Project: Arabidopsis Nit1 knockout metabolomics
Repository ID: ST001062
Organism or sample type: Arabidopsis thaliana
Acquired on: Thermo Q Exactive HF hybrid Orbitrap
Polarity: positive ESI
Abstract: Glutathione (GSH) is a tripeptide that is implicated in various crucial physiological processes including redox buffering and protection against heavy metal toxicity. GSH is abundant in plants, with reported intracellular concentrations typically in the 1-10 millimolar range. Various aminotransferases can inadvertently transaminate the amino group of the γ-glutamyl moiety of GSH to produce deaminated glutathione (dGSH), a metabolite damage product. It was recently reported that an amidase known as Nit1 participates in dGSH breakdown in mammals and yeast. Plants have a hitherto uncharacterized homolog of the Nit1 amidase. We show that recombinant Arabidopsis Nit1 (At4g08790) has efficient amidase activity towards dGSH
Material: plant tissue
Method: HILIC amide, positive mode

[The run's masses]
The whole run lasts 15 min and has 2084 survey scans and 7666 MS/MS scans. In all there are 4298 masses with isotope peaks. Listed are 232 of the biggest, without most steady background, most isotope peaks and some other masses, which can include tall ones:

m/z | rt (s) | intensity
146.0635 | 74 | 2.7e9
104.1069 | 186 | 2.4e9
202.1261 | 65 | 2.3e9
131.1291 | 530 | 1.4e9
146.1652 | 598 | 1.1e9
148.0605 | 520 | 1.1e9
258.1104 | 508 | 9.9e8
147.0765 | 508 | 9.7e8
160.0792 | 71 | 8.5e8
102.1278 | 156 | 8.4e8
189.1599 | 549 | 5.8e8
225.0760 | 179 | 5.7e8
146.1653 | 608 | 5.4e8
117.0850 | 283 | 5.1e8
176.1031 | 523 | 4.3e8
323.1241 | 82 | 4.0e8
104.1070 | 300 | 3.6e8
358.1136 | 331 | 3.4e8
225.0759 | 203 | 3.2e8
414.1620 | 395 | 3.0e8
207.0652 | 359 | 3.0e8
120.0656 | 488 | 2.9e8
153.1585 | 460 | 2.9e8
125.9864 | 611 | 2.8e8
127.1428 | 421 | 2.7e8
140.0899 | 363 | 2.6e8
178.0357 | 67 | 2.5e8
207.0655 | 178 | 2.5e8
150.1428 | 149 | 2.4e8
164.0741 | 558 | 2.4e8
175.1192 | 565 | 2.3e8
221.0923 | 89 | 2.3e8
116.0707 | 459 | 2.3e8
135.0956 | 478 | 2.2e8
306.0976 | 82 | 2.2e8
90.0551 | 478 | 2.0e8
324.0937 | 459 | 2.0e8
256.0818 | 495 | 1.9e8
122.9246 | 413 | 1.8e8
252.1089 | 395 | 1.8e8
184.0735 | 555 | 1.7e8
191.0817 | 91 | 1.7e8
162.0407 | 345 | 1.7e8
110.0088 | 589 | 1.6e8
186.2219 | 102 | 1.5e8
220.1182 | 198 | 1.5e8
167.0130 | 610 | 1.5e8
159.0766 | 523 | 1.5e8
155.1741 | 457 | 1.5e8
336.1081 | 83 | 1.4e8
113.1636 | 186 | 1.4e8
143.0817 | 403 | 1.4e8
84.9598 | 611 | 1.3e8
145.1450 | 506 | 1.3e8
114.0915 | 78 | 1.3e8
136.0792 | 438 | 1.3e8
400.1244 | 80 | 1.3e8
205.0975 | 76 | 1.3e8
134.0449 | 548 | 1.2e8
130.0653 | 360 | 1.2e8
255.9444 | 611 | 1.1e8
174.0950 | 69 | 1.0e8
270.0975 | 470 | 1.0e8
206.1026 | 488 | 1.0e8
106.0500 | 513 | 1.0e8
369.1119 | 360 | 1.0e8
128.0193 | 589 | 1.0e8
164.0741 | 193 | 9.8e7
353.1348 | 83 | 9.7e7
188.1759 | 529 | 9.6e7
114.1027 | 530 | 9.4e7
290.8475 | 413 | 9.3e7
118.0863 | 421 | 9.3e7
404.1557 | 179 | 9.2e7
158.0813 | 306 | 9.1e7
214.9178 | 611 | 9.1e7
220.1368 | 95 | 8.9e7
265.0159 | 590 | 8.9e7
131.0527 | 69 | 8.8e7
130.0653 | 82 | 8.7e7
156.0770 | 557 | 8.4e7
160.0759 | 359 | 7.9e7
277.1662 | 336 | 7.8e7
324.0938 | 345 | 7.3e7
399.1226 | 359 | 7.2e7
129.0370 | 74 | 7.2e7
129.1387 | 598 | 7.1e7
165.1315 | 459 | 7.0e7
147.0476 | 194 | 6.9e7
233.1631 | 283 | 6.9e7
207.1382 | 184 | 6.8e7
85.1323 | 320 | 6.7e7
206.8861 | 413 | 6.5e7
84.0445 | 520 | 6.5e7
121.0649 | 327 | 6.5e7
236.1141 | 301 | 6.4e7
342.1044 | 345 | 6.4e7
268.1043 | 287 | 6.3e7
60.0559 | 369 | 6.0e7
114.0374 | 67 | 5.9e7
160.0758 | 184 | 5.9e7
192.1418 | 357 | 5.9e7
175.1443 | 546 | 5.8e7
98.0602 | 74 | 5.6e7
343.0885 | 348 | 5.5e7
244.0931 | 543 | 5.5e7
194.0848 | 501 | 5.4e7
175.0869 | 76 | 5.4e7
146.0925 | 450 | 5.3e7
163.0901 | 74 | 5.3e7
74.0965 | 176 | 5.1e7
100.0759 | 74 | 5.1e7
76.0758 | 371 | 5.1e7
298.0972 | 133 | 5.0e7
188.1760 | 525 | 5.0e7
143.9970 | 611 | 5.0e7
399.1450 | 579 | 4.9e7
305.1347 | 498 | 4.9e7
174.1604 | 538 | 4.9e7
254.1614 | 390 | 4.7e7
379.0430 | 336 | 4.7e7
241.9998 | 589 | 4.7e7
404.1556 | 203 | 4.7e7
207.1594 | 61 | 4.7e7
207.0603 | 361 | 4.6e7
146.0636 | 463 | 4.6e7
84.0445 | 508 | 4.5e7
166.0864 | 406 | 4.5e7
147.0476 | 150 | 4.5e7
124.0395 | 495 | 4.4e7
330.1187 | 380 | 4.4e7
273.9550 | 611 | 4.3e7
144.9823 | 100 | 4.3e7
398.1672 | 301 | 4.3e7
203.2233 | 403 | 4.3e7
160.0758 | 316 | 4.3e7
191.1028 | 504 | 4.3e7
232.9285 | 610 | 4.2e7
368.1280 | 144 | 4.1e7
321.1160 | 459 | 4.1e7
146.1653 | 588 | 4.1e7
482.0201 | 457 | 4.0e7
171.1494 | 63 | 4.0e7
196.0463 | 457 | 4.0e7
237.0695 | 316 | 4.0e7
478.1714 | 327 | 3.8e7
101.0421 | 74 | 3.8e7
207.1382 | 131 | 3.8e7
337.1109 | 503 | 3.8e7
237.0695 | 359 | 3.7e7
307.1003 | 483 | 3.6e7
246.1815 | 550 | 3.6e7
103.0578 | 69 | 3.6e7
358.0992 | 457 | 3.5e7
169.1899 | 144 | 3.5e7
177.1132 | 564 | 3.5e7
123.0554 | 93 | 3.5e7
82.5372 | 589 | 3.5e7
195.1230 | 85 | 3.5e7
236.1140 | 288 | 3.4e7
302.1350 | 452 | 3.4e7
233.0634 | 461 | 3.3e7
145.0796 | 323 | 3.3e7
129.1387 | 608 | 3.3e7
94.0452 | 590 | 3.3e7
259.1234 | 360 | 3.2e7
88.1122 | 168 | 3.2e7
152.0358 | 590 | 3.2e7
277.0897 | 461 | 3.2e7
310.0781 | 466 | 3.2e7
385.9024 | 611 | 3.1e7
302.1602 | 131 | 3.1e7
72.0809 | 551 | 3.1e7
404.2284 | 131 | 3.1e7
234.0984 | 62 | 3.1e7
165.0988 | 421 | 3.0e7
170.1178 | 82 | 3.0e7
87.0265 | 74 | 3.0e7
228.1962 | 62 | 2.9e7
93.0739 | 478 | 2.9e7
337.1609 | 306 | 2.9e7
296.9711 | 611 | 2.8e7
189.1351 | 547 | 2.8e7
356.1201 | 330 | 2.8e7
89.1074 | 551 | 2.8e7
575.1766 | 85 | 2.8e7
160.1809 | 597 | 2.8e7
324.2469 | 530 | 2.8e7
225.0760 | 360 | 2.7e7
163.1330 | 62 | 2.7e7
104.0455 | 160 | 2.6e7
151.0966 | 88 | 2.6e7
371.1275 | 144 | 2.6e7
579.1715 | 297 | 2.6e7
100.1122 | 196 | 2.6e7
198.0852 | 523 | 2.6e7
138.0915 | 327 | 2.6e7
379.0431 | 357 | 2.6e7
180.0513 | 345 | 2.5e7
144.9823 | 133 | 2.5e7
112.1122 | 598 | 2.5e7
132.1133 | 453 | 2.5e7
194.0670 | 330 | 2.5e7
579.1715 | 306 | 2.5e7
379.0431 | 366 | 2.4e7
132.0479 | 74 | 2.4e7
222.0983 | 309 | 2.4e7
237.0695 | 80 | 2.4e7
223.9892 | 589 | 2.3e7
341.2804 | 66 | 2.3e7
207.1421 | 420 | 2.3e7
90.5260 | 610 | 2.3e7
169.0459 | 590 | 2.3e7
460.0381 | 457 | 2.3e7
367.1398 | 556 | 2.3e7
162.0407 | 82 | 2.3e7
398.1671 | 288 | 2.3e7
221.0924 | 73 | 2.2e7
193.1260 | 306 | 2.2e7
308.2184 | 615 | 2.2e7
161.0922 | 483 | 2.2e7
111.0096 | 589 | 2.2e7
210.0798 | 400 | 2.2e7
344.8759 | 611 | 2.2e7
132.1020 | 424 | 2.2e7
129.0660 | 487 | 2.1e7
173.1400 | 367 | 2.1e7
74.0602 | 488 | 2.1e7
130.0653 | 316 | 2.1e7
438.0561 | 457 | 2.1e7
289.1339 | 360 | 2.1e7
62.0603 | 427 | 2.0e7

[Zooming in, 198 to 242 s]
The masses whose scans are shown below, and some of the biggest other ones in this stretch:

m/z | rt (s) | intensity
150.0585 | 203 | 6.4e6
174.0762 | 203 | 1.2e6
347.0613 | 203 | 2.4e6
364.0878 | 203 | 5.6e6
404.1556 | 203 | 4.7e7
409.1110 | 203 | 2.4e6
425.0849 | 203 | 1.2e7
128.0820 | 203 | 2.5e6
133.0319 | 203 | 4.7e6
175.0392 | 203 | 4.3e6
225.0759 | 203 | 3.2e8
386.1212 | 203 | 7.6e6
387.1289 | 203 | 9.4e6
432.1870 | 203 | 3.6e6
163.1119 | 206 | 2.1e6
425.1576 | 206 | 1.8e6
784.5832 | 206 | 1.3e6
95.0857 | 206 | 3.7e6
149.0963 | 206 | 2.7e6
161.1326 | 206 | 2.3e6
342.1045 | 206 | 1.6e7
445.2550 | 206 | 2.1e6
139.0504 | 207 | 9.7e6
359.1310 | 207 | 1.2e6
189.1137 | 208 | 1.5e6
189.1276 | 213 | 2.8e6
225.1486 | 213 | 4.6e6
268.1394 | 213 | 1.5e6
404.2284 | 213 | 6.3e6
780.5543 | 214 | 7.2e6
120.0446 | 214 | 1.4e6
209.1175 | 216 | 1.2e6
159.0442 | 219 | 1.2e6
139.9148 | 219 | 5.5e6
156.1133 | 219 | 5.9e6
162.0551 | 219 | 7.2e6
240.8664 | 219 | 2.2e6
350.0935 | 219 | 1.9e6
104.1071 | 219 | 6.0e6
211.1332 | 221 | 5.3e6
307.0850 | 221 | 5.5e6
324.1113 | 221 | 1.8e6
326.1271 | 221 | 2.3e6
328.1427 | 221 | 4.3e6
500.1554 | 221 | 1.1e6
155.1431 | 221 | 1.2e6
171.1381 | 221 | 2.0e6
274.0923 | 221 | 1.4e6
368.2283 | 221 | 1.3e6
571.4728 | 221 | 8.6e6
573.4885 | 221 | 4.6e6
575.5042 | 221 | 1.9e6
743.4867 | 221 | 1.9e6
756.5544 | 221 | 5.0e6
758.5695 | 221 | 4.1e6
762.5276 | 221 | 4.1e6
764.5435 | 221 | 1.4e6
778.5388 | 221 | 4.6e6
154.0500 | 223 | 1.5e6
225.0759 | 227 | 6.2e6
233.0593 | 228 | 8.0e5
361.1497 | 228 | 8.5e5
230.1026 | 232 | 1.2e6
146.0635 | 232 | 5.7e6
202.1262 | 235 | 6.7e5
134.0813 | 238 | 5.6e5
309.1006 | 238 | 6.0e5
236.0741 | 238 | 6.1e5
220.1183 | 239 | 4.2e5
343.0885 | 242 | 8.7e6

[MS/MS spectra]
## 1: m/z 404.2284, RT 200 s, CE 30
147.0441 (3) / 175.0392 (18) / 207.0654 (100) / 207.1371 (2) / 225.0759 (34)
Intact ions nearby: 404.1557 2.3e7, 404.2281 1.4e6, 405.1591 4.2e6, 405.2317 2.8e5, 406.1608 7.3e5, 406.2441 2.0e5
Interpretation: Likely formula C19H30O8 ([M+NH4]+, ion C19H34NO8+). This scan alone may not settle the call. The spectrum may be mixed.
Peak assignments: 175.0392 C10H7O3+; 207.0654 C11H11O4+

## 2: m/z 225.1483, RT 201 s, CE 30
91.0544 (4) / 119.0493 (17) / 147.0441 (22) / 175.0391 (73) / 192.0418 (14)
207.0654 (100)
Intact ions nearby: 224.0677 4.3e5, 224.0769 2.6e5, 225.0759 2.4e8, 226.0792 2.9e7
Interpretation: The ion is C13H21O3+. This scan alone may not settle the call. Much of the strong signal is not assigned to this ion. The spectrum may be mixed.

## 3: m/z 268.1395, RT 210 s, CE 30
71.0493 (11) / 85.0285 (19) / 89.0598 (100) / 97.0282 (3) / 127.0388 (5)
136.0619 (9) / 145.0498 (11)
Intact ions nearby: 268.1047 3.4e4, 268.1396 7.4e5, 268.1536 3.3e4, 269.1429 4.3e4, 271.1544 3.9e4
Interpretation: The ion is C10H22NO7+.
Peak assignments: 71.0493 C4H7O+; 85.0285 C4H5O2+; 89.0598 C4H9O2+; 127.0388 C6H7O3+; 145.0498 C6H9O4+

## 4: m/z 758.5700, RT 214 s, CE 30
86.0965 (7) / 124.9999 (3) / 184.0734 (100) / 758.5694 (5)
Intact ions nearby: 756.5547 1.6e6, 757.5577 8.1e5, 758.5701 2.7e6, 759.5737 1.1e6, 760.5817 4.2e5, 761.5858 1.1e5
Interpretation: Level 3: PC 34:2 | C42H80NO8P | [M+H]+.
Peak assignments: 86.0965 C5H12N+; 184.0734 C5H15NO4P+; 758.5694 C42H81NO8P+ (precursor)

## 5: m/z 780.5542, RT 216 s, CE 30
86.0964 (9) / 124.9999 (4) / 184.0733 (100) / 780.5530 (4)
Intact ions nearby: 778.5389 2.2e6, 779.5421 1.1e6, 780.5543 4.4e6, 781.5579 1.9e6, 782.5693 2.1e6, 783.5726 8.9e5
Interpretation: Fragments are those of a phosphatidylcholine. Mass fits PC 36:5, C44H78NO8P, as [M+H]+. Only the total of carbons and double bonds is known.
Peak assignments: 86.0964 C5H12N+; 184.0733 C5H15NO4P+; 780.5530 C44H79NO8P+ (precursor)

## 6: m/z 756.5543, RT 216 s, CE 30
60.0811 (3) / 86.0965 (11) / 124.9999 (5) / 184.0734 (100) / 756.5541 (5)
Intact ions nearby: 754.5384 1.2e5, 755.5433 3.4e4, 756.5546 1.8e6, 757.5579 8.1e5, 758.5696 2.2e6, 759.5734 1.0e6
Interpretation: [M+H]+ of PC 34:3, C42H78NO8P (rule-based lipid annotation). Only the total of carbons and double bonds is known.
Peak assignments: 86.0965 C5H12N+; 124.9999 C2H6O4P+; 184.0734 C5H15NO4P+; 756.5541 C42H79NO8P+ (precursor)

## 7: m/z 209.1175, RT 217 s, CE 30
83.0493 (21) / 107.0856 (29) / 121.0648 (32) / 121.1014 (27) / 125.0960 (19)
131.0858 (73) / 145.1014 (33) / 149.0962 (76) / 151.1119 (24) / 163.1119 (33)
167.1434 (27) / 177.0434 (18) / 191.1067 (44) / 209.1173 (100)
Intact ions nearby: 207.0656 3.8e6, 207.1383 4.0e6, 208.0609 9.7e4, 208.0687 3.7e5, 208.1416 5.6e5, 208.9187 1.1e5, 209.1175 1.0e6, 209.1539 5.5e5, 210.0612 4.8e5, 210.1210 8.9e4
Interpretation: Level 4: C12H17O3+.
Peak assignments: 83.0493 C5H7O+; 107.0856 C8H11+; 121.0648 C8H9O+; 121.1014 C9H13+; 125.0960 C8H13O+; 131.0858 C10H11+; 145.1014 C11H13+; 149.0962 C10H13O+; 151.1119 C10H15O+; 163.1119 C11H15O+; 191.1067 C12H15O2+; 209.1173 C12H17O3+ (precursor)

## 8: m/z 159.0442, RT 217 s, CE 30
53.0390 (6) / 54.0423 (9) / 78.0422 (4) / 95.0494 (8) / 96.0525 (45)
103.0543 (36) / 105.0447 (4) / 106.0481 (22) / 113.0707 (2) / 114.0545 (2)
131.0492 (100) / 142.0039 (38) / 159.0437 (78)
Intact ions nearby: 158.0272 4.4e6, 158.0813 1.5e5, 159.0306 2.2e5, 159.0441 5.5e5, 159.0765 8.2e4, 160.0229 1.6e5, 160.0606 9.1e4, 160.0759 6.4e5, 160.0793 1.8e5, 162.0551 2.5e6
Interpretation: The ion is C10H7O2+. May be an in-source fragment.
Peak assignments: 103.0543 C8H7+; 131.0492 C9H7O+; 159.0437 C10H7O2+ (precursor)

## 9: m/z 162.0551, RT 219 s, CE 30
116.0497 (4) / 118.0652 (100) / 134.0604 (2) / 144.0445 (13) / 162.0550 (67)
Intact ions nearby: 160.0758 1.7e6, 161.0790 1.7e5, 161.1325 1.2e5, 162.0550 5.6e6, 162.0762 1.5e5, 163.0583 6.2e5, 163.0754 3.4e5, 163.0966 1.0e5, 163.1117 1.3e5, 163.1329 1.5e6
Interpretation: C9H7NO2, seen as [M+H]+. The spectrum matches Indole-3-carboxylic acid, O=C(O)c1c[nH]c2ccccc12 (MSI level 2).
Peak assignments: 116.0497 C8H6N+; 118.0652 C8H8N+; 134.0604 C8H8NO+; 144.0445 C9H6NO+; 162.0550 C9H8NO2+ (precursor)

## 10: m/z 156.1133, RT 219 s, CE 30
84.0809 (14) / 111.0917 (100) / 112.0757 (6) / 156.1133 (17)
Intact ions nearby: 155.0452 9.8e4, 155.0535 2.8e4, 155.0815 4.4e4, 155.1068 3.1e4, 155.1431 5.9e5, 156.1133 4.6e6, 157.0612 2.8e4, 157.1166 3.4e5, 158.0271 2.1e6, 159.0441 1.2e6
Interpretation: Likely formula C7H13N3O ([M+H]+, ion C7H14N3O+). Likely class: Carboxylic acids and derivatives.
Peak assignments: 84.0809 C5H10N+; 111.0917 C6H11N2+; 112.0757 C6H10NO+; 156.1133 C7H14N3O+ (precursor)

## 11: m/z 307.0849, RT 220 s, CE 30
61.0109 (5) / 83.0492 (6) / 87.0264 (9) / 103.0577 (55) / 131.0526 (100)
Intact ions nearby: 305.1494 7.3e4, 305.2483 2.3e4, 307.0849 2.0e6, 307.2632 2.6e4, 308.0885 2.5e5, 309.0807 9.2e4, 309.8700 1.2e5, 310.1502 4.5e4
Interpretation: Best ion formula, uncertain: C12H19O7S+.
Peak assignments: 61.0109 C2H5S+; 83.0492 C5H7O+; 87.0264 C4H7S+; 103.0577 C5H11S+; 131.0526 C6H11OS+

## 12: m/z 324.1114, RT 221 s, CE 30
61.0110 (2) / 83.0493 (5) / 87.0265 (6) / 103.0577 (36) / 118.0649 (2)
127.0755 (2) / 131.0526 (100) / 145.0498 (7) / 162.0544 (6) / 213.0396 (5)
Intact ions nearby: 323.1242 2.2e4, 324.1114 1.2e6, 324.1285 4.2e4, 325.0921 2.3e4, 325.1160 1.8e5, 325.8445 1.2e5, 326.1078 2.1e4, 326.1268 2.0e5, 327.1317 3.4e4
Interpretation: Precursor ion composition C12H22NO7S+; no structure assigned.
Peak assignments: 83.0493 C5H7O+; 87.0265 C4H7S+; 103.0577 C5H11S+; 131.0526 C6H11OS+; 145.0498 C6H9O4+; 162.0544 C9H8NO2+; 213.0396 C9H9O6+

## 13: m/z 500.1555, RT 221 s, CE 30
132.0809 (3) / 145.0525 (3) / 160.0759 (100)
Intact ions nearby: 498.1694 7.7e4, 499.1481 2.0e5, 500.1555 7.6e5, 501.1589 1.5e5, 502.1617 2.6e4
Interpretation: Level 4: C25H26NO10+.
Peak assignments: 160.0759 C10H10NO+

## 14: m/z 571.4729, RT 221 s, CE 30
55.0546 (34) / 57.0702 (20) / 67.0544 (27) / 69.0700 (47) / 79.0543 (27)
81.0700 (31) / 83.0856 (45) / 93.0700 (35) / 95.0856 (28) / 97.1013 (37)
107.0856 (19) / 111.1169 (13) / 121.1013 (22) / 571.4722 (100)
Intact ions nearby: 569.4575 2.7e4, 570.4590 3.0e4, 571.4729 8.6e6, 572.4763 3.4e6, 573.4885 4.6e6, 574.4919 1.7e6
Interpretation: The ion is C37H63O4+.
Peak assignments: 55.0546 C4H7+; 57.0702 C4H9+; 67.0544 C5H7+; 69.0700 C5H9+; 79.0543 C6H7+; 81.0700 C6H9+; 83.0856 C6H11+; 93.0700 C7H9+; 95.0856 C7H11+; 97.1013 C7H13+; 107.0856 C8H11+; 111.1169 C8H15+; 121.1013 C9H13+; 571.4722 C37H63O4+ (precursor)

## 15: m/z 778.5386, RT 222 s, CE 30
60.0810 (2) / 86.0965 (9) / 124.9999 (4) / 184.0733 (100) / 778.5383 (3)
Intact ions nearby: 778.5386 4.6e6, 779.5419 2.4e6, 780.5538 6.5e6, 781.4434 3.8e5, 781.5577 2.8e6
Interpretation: Elutes with scan 6, and the two masses fit one molecule, C42H78NO8P, as [M+H]+ there and [M+Na]+ here. Going by this scan only: Likely formula C44H76NO8P ([M+H]+, ion C44H77NO8P+).
Peak assignments: 86.0965 C5H12N+; 124.9999 C2H6O4P+; 184.0733 C5H15NO4P+; 778.5383 C44H77NO8P+ (precursor)

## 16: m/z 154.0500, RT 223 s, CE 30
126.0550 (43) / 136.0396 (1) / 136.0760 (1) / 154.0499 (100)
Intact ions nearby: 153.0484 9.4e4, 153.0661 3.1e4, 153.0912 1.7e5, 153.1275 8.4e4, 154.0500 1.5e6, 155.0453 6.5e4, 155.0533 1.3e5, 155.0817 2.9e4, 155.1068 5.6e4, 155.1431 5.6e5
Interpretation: Likely formula C7H7NO3 ([M+H]+, ion C7H8NO3+).
Peak assignments: 126.0550 C6H8NO2+; 154.0499 C7H8NO3+ (precursor)

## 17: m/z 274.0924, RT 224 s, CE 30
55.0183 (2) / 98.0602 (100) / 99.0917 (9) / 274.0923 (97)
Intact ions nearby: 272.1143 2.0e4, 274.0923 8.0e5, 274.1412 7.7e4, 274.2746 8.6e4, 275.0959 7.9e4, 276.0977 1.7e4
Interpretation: Formula C11H15NO7 ([M+H]+), rings plus double bonds: 5. No structure assigned.
Peak assignments: 98.0602 C5H8NO+; 274.0923 C11H16NO7+ (precursor)

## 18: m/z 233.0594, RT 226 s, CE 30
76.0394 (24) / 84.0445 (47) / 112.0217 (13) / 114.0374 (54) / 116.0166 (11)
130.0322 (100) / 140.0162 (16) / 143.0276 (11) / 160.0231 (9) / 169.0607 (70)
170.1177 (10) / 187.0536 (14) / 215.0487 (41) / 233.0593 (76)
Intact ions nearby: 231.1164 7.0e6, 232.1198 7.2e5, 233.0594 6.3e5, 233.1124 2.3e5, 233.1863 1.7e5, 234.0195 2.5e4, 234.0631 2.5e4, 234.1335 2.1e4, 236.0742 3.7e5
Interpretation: The ion is C8H13N2O4S+.
Peak assignments: 76.0394 C2H6NO2+; 84.0445 C4H6NO+; 112.0217 C5H6NS+; 114.0374 C5H8NS+; 116.0166 C4H6NOS+; 130.0322 C5H8NOS+; 140.0162 C6H6NOS+; 143.0276 C5H7N2OS+; 169.0607 C7H9N2O3+; 187.0536 C7H11N2O2S+; 215.0487 C8H11N2O3S+; 233.0593 C8H13N2O4S+ (precursor)

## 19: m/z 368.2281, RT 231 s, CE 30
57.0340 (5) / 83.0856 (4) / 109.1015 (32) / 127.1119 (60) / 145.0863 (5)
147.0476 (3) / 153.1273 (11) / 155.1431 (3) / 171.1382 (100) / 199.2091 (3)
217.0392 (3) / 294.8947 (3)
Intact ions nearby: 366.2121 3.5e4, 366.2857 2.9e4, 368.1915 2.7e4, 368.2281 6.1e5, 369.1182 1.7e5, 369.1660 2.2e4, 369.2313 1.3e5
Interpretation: Likely formula C16H30O8 ([M+NH4]+, ion C16H34NO8+).
Peak assignments: 57.0340 C3H5O+; 109.1015 C8H13+; 127.1119 C8H15O+; 145.0863 C7H13O3+; 153.1273 C10H17O+; 171.1382 C10H19O2+

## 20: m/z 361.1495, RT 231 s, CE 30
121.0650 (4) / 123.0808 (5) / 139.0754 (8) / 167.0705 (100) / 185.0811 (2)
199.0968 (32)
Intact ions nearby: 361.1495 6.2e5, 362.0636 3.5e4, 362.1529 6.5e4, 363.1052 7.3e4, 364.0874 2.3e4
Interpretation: Likely formula C16H24O9 ([M+H]+, ion C16H25O9+).
Peak assignments: 123.0808 C8H11O+; 139.0754 C8H11O2+; 167.0705 C9H11O3+; 199.0968 C10H15O4+
Possible structures for C16H24O9 [M+H]+ (probability): 13% COC(=O)C1=COC(OC2OC(CO)C(O)C(O)C2O)C2CCCC12 (in silico); 87% other

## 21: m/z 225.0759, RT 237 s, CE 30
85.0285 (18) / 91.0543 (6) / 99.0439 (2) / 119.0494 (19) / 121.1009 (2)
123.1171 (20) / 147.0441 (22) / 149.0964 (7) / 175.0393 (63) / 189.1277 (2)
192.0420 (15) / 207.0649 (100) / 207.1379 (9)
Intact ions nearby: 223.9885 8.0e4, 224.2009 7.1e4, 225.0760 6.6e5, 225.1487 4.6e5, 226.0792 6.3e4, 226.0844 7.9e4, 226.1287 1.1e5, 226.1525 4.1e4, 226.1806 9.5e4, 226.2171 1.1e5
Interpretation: Formula C11H12O5, ion [M+H]+. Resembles Sinapic acid (COc1cc(C=CC(=O)O)cc(OC)c1O) but not peak for peak; possibly an isomer.
Peak assignments: 91.0543 C7H7+; 119.0494 C8H7O+; 147.0441 C9H7O2+; 175.0393 C10H7O3+; 192.0420 C10H8O4+•; 207.0649 C11H11O4+

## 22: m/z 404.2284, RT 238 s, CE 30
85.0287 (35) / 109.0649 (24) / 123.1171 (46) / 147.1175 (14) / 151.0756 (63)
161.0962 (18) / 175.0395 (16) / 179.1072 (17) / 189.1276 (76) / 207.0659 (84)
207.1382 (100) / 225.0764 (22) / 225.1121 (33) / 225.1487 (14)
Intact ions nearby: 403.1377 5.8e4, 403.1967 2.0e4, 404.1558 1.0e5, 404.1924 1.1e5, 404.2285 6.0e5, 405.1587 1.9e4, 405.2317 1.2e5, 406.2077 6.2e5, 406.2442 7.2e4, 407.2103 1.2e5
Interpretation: Likely formula C19H30O8 ([M+NH4]+, ion C19H34NO8+).
Peak assignments: 85.0287 C4H5O2+; 109.0649 C7H9O+; 123.1171 C9H15+; 147.1175 C11H15+; 151.0756 C9H11O2+; 161.0962 C11H13O+; 175.0395 C10H7O3+; 179.1072 C11H15O2+; 189.1276 C13H17O+; 207.0659 C11H11O4+; 207.1382 C13H19O2+; 225.1121 C12H17O4+; 225.1487 C13H21O3+

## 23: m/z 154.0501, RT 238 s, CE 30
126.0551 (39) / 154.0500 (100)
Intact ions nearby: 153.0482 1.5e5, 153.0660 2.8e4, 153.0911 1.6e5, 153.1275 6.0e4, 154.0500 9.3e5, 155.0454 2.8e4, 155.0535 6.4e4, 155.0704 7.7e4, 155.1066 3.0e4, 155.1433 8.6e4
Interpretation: Likely formula C7H7NO3 ([M+H]+, ion C7H8NO3+). Likely class: Pyridines and derivatives.
Peak assignments: 126.0551 C6H8NO2+; 154.0500 C7H8NO3+ (precursor)

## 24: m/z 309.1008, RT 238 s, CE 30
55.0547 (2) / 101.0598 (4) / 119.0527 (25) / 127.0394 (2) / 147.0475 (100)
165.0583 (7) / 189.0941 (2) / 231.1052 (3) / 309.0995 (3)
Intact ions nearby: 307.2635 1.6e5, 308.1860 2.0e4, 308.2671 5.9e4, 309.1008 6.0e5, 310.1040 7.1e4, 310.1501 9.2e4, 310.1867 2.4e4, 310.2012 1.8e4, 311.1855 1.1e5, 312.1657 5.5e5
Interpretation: Best ion formula, uncertain: C12H21O7S+. This ion alone may not settle the call.
Peak assignments: 119.0527 C5H11OS+; 147.0475 C6H11O2S+; 165.0583 C6H13O3S+; 309.0995 C12H21O7S+ (precursor)

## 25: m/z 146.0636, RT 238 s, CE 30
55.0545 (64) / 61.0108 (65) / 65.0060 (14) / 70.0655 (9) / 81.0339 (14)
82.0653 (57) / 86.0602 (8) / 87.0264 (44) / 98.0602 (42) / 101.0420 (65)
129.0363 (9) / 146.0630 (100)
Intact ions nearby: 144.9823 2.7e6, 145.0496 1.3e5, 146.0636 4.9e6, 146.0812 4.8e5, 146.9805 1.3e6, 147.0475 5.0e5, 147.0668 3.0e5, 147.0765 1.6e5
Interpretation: The ion is C6H12NOS+.
Peak assignments: 55.0545 C4H7+; 61.0108 C2H5S+; 65.0060 CH5OS+; 70.0655 C4H8N+; 81.0339 C5H5O+; 82.0653 C5H8N+; 86.0602 C4H8NO+; 87.0264 C4H7S+; 98.0602 C5H8NO+; 101.0420 C5H9S+; 129.0363 C6H9OS+; 146.0630 C6H12NOS+ (precursor)

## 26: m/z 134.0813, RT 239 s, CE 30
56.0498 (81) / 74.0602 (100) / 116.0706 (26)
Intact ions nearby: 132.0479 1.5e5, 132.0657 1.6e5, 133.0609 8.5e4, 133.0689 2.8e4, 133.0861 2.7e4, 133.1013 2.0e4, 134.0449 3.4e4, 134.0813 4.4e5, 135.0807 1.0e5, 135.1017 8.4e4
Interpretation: Likely formula C5H11NO3 ([M+H]+, ion C5H12NO3+). Likely class: Carboxylic acids and derivatives.
Peak assignments: 56.0498 C3H6N+; 74.0602 C3H8NO+; 116.0706 C5H10NO2+
Possible structures for C5H11NO3 [M+H]+ (probability): 13% methyl (2S)-2-amino-4-hydroxybutanoate, COC(=O)C(N)CCO (in silico); 5% methyl (2S,3S)-2-amino-3-hydroxybutanoate, COC(=O)C(N)C(C)O; 82% other

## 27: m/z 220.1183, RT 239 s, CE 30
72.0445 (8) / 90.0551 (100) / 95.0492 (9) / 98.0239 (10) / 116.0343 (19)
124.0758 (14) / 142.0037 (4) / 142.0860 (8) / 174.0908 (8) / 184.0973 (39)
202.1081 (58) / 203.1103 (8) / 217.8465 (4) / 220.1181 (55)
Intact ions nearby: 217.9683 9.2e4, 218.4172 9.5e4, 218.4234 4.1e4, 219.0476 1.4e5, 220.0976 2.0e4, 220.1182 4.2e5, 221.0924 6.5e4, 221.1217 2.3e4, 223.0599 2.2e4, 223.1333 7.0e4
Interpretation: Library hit: pantothenic acid; C9H17NO5; [M+H]+; CC(C)(CO)C(O)C(=O)NCCC(=O)O.
Peak assignments: 72.0445 C3H6NO+; 90.0551 C3H8NO2+; 95.0492 C6H7O+; 98.0239 C4H4NO2+; 116.0343 C4H6NO3+; 124.0758 C7H10NO+; 142.0860 C7H12NO2+; 184.0973 C9H14NO3+; 202.1081 C9H16NO4+; 220.1181 C9H18NO5+ (precursor)

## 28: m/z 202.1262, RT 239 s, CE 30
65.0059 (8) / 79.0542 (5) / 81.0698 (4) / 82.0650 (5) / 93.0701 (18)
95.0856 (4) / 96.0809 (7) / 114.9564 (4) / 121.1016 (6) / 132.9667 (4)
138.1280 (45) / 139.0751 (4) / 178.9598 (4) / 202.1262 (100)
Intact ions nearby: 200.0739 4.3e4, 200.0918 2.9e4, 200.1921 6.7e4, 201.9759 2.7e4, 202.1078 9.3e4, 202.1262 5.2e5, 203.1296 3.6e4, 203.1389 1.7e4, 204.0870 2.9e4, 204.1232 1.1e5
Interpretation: [M+H]+ of C10H19NOS: 9-methanesulfinylnonanenitrile, C[S+]([O-])CCCCCCCCC#N, or an isomer much like it.
Peak assignments: 65.0059 CH5OS+; 79.0542 C6H7+; 81.0698 C6H9+; 82.0650 C5H8N+; 93.0701 C7H9+; 95.0856 C7H11+; 96.0809 C6H10N+; 121.1016 C9H13+; 138.1280 C9H16N+; 202.1262 C10H20NOS+ (precursor)
Possible structures for C10H19NOS [M+H]+ (probability): 47% 9-methanesulfinylnonanenitrile, C[S+]([O-])CCCCCCCCC#N; 53% other

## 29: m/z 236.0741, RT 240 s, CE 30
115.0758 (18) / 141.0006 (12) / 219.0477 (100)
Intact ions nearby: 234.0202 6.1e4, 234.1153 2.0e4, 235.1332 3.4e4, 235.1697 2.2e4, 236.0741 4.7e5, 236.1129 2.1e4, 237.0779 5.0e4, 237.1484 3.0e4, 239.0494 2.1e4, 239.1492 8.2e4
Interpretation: The ion is C12H14NO2S+.
Peak assignments: 115.0758 C6H11O2+; 141.0006 C6H5O2S+; 219.0477 C12H11O2S+

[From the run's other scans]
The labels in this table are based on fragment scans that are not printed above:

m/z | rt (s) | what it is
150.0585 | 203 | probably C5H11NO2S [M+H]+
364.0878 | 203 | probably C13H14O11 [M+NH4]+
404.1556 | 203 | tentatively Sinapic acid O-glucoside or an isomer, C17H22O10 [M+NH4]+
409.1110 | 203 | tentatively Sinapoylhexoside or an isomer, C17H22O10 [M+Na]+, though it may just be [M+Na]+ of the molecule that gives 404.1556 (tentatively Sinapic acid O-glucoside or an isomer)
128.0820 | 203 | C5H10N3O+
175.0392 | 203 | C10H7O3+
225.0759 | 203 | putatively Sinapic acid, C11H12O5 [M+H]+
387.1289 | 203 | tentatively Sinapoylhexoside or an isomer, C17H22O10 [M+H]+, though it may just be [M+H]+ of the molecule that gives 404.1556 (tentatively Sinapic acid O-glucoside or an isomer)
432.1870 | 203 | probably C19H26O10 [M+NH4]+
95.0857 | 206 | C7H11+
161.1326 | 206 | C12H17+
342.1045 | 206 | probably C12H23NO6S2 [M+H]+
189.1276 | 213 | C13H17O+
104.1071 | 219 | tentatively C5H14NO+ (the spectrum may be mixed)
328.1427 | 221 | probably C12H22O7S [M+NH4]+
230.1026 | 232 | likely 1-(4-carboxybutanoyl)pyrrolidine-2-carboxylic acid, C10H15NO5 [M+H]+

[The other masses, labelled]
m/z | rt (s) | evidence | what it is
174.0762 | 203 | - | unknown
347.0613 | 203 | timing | probably [M+H]+ of the molecule that gives 364.0878 (C13H14O11)
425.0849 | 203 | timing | probably [M+K]+ of the molecule that gives 404.1556 (tentatively Sinapic acid O-glucoside or an isomer)
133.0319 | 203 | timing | probably [M+H-NH3]+ of the molecule that gives 150.0585 (C5H11NO2S)
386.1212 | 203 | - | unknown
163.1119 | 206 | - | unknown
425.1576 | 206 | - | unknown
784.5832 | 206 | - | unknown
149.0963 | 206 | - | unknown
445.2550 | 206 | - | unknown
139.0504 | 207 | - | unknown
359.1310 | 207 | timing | probably [M+NH4]+ of the molecule that gives 342.1045 (C12H23NO6S2)
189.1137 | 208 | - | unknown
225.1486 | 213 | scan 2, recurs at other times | probably C13H21O3+ (the spectrum may be mixed) (perhaps background, or a peak's tail)
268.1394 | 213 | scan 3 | C10H22NO7+
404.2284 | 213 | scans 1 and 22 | probably C19H30O8 [M+NH4]+ (the spectrum may be mixed)
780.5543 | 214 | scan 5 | PC 36:5, C44H78NO8P [M+H]+
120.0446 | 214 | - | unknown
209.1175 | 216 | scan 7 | C12H17O3+
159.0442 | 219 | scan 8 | probably C10H7O2+
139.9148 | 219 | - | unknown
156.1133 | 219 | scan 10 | probably C7H13N3O [M+H]+
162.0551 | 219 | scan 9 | putatively Indole-3-carboxylic acid, C9H7NO2 [M+H]+
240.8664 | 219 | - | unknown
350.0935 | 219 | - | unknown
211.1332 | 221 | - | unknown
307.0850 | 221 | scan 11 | tentatively C12H19O7S+
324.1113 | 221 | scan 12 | C12H22NO7S+
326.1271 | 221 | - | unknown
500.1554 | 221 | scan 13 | C25H26NO10+
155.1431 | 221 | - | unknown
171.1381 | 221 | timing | probably an in-source fragment of the molecule that gives 368.2283 (C16H30O8)
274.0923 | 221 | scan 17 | probably C11H15NO7 [M+H]+
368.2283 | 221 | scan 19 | probably C16H30O8 [M+NH4]+
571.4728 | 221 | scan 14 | C37H63O4+
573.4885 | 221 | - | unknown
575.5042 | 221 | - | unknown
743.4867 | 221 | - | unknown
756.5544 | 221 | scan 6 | PC 34:3, C42H78NO8P [M+H]+
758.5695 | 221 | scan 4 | PC 34:2, C42H80NO8P [M+H]+
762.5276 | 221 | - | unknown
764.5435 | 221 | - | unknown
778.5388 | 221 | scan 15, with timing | probably C44H76NO8P [M+H]+, though it may just be [M+Na]+ of the molecule that gives 756.5544 (PC 34:3)
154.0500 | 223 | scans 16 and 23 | probably C7H7NO3 [M+H]+
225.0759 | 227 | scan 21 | tentatively Sinapic acid or an isomer, C11H12O5 [M+H]+
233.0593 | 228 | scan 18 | C8H13N2O4S+
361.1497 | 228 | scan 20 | probably C16H24O9 [M+H]+
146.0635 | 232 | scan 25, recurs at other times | C6H12NOS+ (perhaps background, or a peak's tail)
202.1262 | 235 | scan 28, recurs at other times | 9-methanesulfinylnonanenitrile or an isomer, C10H19NOS [M+H]+ (perhaps background, or a peak's tail)
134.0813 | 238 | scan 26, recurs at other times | probably C5H11NO3 [M+H]+ (perhaps background, or a peak's tail)
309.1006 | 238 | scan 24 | tentatively C12H21O7S+
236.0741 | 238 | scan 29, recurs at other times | C12H14NO2S+ (perhaps background, or a peak's tail)
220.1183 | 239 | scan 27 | putatively pantothenic acid, C9H17NO5 [M+H]+
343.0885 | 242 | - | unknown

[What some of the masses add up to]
- At 203 s, 2 masses probably come from one molecule, tentatively Sinapic acid O-glucoside or an isomer (C17H22O10): 404.1556 [M+NH4]+ and 425.0849 [M+K]+.
- At 203 s, 2 masses probably come from one molecule, C5H11NO2S: 150.0585 [M+H]+ and 133.0319 [M+H-NH3]+.
- At 203 s, 2 masses probably come from one molecule, C13H14O11: 364.0878 [M+NH4]+ and 347.0613 [M+H]+.
- At 206 s, 2 masses probably come from one molecule, C12H23NO6S2: 342.1045 [M+H]+ and 359.1310 [M+NH4]+.
- At 221 s, 2 masses probably come from one molecule, C16H30O8: 368.2283 [M+NH4]+ and 171.1381 fragment.